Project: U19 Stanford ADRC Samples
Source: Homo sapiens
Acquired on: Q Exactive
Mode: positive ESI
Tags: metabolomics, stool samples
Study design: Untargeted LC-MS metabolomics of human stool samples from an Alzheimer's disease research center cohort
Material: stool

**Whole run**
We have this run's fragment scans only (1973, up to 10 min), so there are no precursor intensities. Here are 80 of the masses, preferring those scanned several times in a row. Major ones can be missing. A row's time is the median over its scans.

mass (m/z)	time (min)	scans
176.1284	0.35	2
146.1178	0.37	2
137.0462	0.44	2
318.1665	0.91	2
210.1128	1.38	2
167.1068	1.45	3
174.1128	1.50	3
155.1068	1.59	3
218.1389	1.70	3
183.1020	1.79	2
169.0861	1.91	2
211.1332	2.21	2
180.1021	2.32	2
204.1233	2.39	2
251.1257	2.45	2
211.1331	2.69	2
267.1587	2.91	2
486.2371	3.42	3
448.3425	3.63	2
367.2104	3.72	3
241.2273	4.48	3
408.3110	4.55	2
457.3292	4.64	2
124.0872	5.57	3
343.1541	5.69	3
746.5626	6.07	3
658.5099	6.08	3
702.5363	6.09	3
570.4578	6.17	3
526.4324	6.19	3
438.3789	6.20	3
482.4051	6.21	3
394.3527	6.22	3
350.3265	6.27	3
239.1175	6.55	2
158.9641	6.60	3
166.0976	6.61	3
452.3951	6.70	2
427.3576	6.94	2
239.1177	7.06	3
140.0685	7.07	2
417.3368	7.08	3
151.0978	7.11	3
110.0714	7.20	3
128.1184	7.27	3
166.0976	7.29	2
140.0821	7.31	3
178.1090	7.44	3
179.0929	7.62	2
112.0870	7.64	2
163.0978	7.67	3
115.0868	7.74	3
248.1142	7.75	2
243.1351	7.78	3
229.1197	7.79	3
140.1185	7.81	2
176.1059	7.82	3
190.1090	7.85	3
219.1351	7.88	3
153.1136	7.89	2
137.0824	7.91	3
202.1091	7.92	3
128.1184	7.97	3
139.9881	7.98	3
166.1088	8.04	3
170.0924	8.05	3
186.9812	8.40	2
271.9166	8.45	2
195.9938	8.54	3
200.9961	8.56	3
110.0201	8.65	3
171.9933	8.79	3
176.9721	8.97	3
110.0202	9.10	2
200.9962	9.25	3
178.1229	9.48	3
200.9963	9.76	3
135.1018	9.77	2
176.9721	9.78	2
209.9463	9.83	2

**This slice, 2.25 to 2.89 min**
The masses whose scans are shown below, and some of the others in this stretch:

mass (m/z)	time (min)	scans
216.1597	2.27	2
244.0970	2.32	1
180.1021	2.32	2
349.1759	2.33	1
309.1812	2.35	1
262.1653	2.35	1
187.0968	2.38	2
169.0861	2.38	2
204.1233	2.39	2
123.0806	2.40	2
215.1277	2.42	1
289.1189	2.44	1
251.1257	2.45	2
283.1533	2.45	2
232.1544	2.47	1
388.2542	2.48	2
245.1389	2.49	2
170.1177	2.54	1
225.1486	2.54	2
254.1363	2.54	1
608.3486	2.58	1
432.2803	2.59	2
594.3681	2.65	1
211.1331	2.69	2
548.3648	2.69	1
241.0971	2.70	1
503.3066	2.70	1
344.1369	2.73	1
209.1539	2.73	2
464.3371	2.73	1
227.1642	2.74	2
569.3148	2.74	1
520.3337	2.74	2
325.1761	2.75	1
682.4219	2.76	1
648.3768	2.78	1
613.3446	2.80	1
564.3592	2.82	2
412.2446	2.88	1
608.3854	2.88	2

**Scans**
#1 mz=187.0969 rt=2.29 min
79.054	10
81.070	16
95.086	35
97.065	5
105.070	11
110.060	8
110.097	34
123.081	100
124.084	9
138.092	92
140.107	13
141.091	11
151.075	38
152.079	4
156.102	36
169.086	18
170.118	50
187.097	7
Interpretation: Likely formula C9H14O4 ([M+H]+, ion C9H15O4+).
Assigned peaks: 79.054 C6H7+; 81.070 C6H9+; 95.086 C7H11+ loss of C2H4O4; 97.065 C6H9O+ loss of C3H6O3; 105.070 C8H9+; 123.081 C8H11O+ loss of CH2O2 + H2O; 141.091 C8H13O2+ loss of CH2O2; 151.075 C9H11O2+ loss of 2 H2O; 169.086 C9H13O3+ loss of H2O; 187.097 precursor

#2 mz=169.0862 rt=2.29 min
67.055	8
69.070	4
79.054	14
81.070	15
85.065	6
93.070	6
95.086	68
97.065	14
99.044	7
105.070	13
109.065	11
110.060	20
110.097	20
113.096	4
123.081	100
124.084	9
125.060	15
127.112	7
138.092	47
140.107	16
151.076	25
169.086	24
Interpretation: Comes out with scan 1, and the two masses fit one molecule, C9H14O4, as [M+H]+ there and [M+H-H2O]+ here. The ion is then C9H13O3+.
Assigned peaks: 67.055 C5H7+; 69.070 C5H9+; 79.054 C6H7+ loss of C3H6O3; 81.070 C6H9+ loss of C3H4O3; 85.065 C5H9O+ loss of C4H4O2; 93.070 C7H9+ loss of C2H4O3; 95.086 C7H11+ loss of C2H2O3; 97.065 C6H9O+ loss of C3H4O2; 99.044 C5H7O2+ loss of C4H6O; 105.070 C8H9+ loss of CH2O2 + H2O; 109.065 C7H9O+ loss of C2H4O2; 113.096 C7H13O+ loss of C2O2; 123.081 C8H11O+ loss of CH2O2; 125.060 C7H9O2+ loss of C2H4O; 151.076 C9H11O2+ loss of H2O; 169.086 precursor

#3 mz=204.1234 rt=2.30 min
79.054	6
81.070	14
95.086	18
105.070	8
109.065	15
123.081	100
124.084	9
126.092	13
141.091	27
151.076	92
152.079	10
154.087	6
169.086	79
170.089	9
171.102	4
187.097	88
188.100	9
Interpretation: Appears at about the same time as scan 1, and the two masses fit one molecule, C9H14O4, as [M+H]+ there and [M+NH4]+ here. That would make the ion C9H18NO4+.
Assigned peaks: 79.054 C6H7+; 81.070 C6H9+; 95.086 C7H11+; 105.070 C8H9+; 109.065 C7H9O+; 123.081 C8H11O+; 141.091 C8H13O2+ loss of CH5NO2; 151.076 C9H11O2+ loss of 2 H2O + NH3; 154.087 C8H12NO2+; 169.086 C9H13O3+ loss of H2O + NH3; 187.097 C9H15O4+ loss of NH3

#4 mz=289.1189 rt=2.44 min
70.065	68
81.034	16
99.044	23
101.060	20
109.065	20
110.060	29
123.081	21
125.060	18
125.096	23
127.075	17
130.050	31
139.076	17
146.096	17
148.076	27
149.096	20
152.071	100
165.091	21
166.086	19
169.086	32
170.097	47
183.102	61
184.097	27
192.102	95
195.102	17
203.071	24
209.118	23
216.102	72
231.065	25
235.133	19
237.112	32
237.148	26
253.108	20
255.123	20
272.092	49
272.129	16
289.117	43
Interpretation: Likely formula C15H16N2O4 ([M+H]+, ion C15H17N2O4+).
Assigned peaks: 70.065 C4H8N+; 81.034 C5H5O+; 99.044 C5H7O2+; 101.060 C5H9O2+; 109.065 C7H9O+; 110.060 C6H8NO+; 123.081 C8H11O+; 125.060 C7H9O2+; 125.096 C8H13O+; 127.075 C7H11O2+; 130.050 C5H8NO3+; 139.076 C8H11O2+; 146.096 C10H12N+; 148.076 C9H10NO+; 149.096 C10H13O+; 152.071 C8H10NO2+; 165.091 C10H13O2+; 166.086 C9H12NO2+; 169.086 C9H13O3+; 170.097 C12H12N+; 184.097 C9H14NO3+; 192.102 C11H14NO2+ loss of C4H3NO2; 195.102 C11H15O3+ loss of C4H2N2O; 203.071 C12H11O3+ loss of C3H6N2O; 216.102 C13H14NO2+ loss of C2H3NO2; 231.065 C13H11O4+ loss of C2H6N2; 272.092 C15H14NO4+ loss of NH3; 289.117 precursor
Ranked candidates for C15H16N2O4 [M+H]+: O=C(O)CCC1NC(C(=O)O)Cc2c1[nH]c1ccccc21 0.12; none of these 0.88

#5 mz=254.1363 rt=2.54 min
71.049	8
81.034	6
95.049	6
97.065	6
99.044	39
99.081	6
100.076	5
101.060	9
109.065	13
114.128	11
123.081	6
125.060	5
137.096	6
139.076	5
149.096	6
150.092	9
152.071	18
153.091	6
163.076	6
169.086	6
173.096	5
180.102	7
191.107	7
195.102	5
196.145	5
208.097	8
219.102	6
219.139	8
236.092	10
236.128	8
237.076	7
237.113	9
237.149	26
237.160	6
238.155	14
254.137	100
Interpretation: Composition C11H21NNaO4+; not identified further. Another ion of the same compound would help confirm this.
Assigned peaks: 71.049 C4H7O+; 81.034 C5H5O+; 95.049 C6H7O+; 97.065 C6H9O+; 99.044 C5H7O2+; 99.081 C6H11O+; 100.076 C5H10NO+; 101.060 C5H9O2+; 109.065 C7H9O+; 114.128 C7H16N+; 123.081 C8H11O+; 125.060 C7H9O2+; 137.096 C9H13O+; 139.076 C8H11O2+; 149.096 C10H13O+; 150.092 C9H12NO+; 152.071 C8H10NO2+; 153.091 C9H13O2+; 163.076 C10H11O2+; 169.086 C9H13O3+; 180.102 C10H14NO2+; 195.102 C11H15O3+; 254.137 precursor

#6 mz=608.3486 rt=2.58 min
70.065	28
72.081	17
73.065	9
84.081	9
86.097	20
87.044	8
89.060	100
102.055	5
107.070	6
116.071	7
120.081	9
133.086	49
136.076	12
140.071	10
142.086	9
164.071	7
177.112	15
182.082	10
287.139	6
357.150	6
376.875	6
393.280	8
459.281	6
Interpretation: Composition C25H54NO15+; not identified further. Class: Organooxygen compounds. A better scan would help confirm this.
Assigned peaks: 73.065 C4H9O+; 87.044 C4H7O2+; 89.060 C4H9O2+; 107.070 C4H11O3+; 133.086 C6H13O3+; 164.071 C9H10NO2+; 177.112 C8H17O4+; 182.082 C9H12NO3+; 459.281 C20H43O11+

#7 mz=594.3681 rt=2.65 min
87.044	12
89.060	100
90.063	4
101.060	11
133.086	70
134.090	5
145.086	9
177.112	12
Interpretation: Likely formula C25H52O14 ([M+NH4]+, ion C25H56NO14+).
Assigned peaks: 87.044 C4H7O2+; 89.060 C4H9O2+; 101.060 C5H9O2+; 133.086 C6H13O3+; 145.086 C7H13O3+; 177.112 C8H17O4+
Ranked candidates for C25H52O14 [M+NH4]+: OCCOCCOCCOCCOCCOCCOCC(O)COCCOCCOCCOCCOCCO (in silico) 0.07; OCCOCCOCCOCCOCCOCCOCCOCCOCCOCCOCCOCC(O)CO (in silico) 0.05; COC(O)COCCOCCOCCOCCOCCOCCOCCOCCOCCOCCOCCO 0.04; OCCOCCOCCOCCOCCOCCOCCOCC(O)COCCOCCOCCOCCO (in silico) 0.03; none of these 0.81

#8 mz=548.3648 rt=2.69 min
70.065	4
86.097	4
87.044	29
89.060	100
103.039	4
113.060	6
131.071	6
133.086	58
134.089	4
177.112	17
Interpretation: Likely formula C24H50O12 ([M+NH4]+, ion C24H54NO12+). Class: Organooxygen compounds.
Assigned peaks: 87.044 C4H7O2+; 89.060 C4H9O2+; 103.039 C4H7O3+; 113.060 C6H9O2+; 131.071 C6H11O3+; 133.086 C6H13O3+; 177.112 C8H17O4+
Ranked candidates for C24H50O12 [M+NH4]+: CCOCCOCCOCCOCCOCCOCCOCCOCCOCCOCCOCCO (in silico) 0.13; none of these 0.87

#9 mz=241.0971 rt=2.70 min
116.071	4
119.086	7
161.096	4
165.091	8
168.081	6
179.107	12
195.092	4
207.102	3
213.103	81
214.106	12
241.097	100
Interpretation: Best ion formula, uncertain: C14H13N2O2+.
Assigned peaks: 168.081 C12H10N+ loss of C2H3NO2; 195.092 C13H11N2+ loss of CH2O2; 213.103 C13H13N2O+ loss of CO; 241.097 precursor

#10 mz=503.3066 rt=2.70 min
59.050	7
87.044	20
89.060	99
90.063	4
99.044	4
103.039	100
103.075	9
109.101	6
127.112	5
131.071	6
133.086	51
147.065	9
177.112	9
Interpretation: Best structure, with high confidence: undecaethylene glycol, OCCOCCOCCOCCOCCOCCOCCOCCOCCOCCOCCO (C22H46O12, [M+H]+).
Assigned peaks: 59.050 C3H7O+; 87.044 C4H7O2+; 89.060 C4H9O2+; 99.044 C5H7O2+; 103.039 C4H7O3+; 103.075 C5H11O2+; 109.101 C8H13+; 127.112 C8H15O+; 131.071 C6H11O3+; 133.086 C6H13O3+; 147.065 C6H11O4+; 177.112 C8H17O4+
Ranked candidates for C22H46O12 [M+H]+: undecaethylene glycol, OCCOCCOCCOCCOCCOCCOCCOCCOCCOCCOCCO 0.96; none of these 0.04

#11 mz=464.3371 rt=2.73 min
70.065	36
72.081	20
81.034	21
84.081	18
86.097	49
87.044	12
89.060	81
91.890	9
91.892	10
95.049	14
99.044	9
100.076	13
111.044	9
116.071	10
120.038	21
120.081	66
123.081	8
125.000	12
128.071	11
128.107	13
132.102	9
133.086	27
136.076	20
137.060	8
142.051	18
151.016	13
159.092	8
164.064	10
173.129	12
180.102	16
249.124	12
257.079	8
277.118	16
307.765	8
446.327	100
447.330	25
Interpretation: Likely formula C27H45NO5 ([M+H]+, ion C27H46NO5+).
Assigned peaks: 70.065 C4H8N+; 72.081 C4H10N+; 81.034 C5H5O+; 84.081 C5H10N+; 86.097 C5H12N+; 87.044 C4H7O2+; 95.049 C6H7O+; 99.044 C5H7O2+; 100.076 C5H10NO+; 111.044 C6H7O2+; 116.071 C5H10NO2+; 120.081 C8H10N+; 123.081 C8H11O+; 128.071 C6H10NO2+; 128.107 C7H14NO+; 132.102 C6H14NO2+; 136.076 C8H10NO+; 137.060 C8H9O2+; 142.051 C6H8NO3+; 180.102 C10H14NO2+; 446.327 C27H44NO4+ loss of H2O

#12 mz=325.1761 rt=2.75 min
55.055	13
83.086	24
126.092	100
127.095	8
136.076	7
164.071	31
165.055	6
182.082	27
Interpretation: Best ion formula, uncertain: C16H25N2O5+.
Assigned peaks: 55.055 C4H7+; 83.086 C6H11+; 126.092 C7H12NO+; 136.076 C8H10NO+; 164.071 C9H10NO2+; 165.055 C9H9O3+; 182.082 C9H12NO3+

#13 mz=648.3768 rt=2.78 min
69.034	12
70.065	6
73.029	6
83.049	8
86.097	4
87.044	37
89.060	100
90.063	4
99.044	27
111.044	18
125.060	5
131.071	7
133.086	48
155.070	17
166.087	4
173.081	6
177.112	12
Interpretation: Likely formula C28H54O15 ([M+NH4]+, ion C28H58NO15+).
Assigned peaks: 69.034 C4H5O+; 73.029 C3H5O2+; 83.049 C5H7O+; 87.044 C4H7O2+; 89.060 C4H9O2+; 99.044 C5H7O2+; 111.044 C6H7O2+; 125.060 C7H9O2+; 131.071 C6H11O3+; 133.086 C6H13O3+; 155.070 C8H11O3+; 166.087 C9H12NO2+; 173.081 C8H13O4+; 177.112 C8H17O4+
Ranked candidates for C28H54O15 [M+NH4]+: OCCOCCOCCOCCOCCOCCOC1COC2C(OCCOCCOCCOCCOCCO)COC12 (in silico) 0.14; none of these 0.86

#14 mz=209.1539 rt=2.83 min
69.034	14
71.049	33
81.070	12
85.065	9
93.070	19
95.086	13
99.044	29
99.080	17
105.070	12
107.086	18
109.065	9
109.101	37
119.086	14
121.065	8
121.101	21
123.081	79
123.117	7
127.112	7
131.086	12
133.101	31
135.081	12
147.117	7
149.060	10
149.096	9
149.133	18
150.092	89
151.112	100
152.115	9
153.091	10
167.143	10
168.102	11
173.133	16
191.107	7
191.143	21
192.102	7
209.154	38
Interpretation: Composition C13H21O2+; not identified further.
Assigned peaks: 69.034 C4H5O+; 71.049 C4H7O+; 81.070 C6H9+; 85.065 C5H9O+; 93.070 C7H9+; 95.086 C7H11+; 99.044 C5H7O2+; 99.080 C6H11O+; 105.070 C8H9+; 107.086 C8H11+; 109.065 C7H9O+; 109.101 C8H13+; 119.086 C9H11+ loss of C4H10O2; 121.065 C8H9O+ loss of C5H12O; 121.101 C9H13+ loss of C4H8O2; 123.081 C8H11O+ loss of C5H10O; 123.117 C9H15+ loss of C4H6O2; 127.112 C8H15O+ loss of C5H6O; 131.086 C10H11+; 133.101 C10H13+ loss of C3H8O2; 135.081 C9H11O+ loss of C4H10O; 147.117 C11H15+ loss of C2H6O2; 149.096 C10H13O+ loss of C3H8O; 149.133 C11H17+ loss of C2H4O2; 151.112 C10H15O+ loss of C3H6O; 153.091 C9H13O2+ loss of C4H8; 167.143 C11H19O+ loss of C2H2O; 173.133 C13H17+ loss of 2 H2O; 191.143 C13H19O+ loss of H2O; 209.154 precursor

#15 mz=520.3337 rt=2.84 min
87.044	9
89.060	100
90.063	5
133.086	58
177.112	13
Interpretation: Appears at about the same time as scan 10, and together they fit one molecule, C22H46O12, as [M+H]+ there and [M+NH4]+ here. Putatively undecaethylene glycol (C22H46O12, [M+NH4]+): OCCOCCOCCOCCOCCOCCOCCOCCOCCOCCOCCO.
Assigned peaks: 87.044 C4H7O2+; 89.060 C4H9O2+; 133.086 C6H13O3+; 177.112 C8H17O4+

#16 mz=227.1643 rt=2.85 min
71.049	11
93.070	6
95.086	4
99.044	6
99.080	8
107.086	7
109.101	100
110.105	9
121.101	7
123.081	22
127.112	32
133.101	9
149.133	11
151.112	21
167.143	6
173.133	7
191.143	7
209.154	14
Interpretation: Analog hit: 6-[(2Z)-pent-2-en-1-yl]oxan-2-one | CCC=CCC1CCCC(=O)O1 | [M+H]+ | delta +58.0419 | +C3H6O. So [M+H]+ of C13H22O3. The formula is firmer than the structure.
Assigned peaks: 71.049 C4H7O+; 93.070 C7H9+; 95.086 C7H11+; 99.044 C5H7O2+; 107.086 C8H11+; 109.101 C8H13+; 123.081 C8H11O+; 127.112 C8H15O+; 133.101 C10H13+; 151.112 C10H15O+ loss of C3H8O2; 167.143 C11H19O+ loss of C2H4O2; 191.143 C13H19O+ loss of 2 H2O; 209.154 C13H21O2+ loss of H2O

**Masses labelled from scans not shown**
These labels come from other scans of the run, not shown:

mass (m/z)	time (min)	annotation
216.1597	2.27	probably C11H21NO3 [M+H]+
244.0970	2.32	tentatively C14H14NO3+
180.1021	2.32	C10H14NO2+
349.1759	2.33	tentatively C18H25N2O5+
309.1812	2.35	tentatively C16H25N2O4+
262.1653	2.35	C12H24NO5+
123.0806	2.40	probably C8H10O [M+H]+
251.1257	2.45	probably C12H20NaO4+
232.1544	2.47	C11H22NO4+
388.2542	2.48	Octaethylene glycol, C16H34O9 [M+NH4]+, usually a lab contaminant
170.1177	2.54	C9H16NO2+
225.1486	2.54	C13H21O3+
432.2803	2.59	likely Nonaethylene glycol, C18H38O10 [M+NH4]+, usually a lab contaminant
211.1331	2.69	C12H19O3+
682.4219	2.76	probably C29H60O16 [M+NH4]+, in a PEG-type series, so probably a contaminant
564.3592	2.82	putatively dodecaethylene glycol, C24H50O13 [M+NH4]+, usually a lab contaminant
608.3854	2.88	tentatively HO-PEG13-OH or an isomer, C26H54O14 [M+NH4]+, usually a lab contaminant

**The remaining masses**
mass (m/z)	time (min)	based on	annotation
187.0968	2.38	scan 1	probably C9H14O4 [M+H]+
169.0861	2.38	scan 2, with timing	probably [M+H-H2O]+ of the molecule that gives 187.0968 (C9H14O4)
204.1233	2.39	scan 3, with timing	probably [M+NH4]+ of the molecule that gives 187.0968 (C9H14O4)
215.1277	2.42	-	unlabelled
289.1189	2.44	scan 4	probably C15H16N2O4 [M+H]+
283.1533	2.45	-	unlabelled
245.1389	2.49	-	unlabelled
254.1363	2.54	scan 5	probably C11H21NNaO4+
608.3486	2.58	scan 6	probably C25H54NO15+
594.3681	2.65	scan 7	probably C25H52O14 [M+NH4]+, in a PEG-type series, so probably a contaminant
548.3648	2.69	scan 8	probably C24H50O12 [M+NH4]+
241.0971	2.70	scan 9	tentatively C14H13N2O2+
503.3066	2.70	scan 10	undecaethylene glycol, C22H46O12 [M+H]+, usually a lab contaminant
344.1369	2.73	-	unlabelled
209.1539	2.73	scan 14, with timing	probably [M+H-H2O]+ of the molecule that gives 227.1642 (C13H22O3)
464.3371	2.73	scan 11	probably C27H45NO5 [M+H]+
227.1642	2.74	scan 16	probably C13H22O3 [M+H]+
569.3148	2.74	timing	probably [M+Na]+ of the molecule that gives 564.3592 (putatively dodecaethylene glycol), usually a lab contaminant
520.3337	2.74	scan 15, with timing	probably [M+NH4]+ of the molecule that gives 503.3066 (undecaethylene glycol), usually a lab contaminant
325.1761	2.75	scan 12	tentatively C16H25N2O5+
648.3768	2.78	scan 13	probably C28H54O15 [M+NH4]+
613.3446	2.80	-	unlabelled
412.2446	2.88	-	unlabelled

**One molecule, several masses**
- At 2.38 min, 3 masses probably come from one molecule, C9H14O4: 187.0968 [M+H]+, 204.1233 [M+NH4]+ and 169.0861 [M+H-H2O]+.
- At 2.70 min, 2 masses probably come from one molecule, undecaethylene glycol (C22H46O12), usually a lab contaminant: 503.3066 [M+H]+ and 520.3337 [M+NH4]+.
- At 2.74 min, 2 masses probably come from one molecule, C13H22O3: 227.1642 [M+H]+ and 209.1539 [M+H-H2O]+.
- At 2.82 min, 2 masses probably come from one molecule, putatively dodecaethylene glycol (C24H50O13), usually a lab contaminant: 564.3592 [M+NH4]+ and 569.3148 [M+Na]+.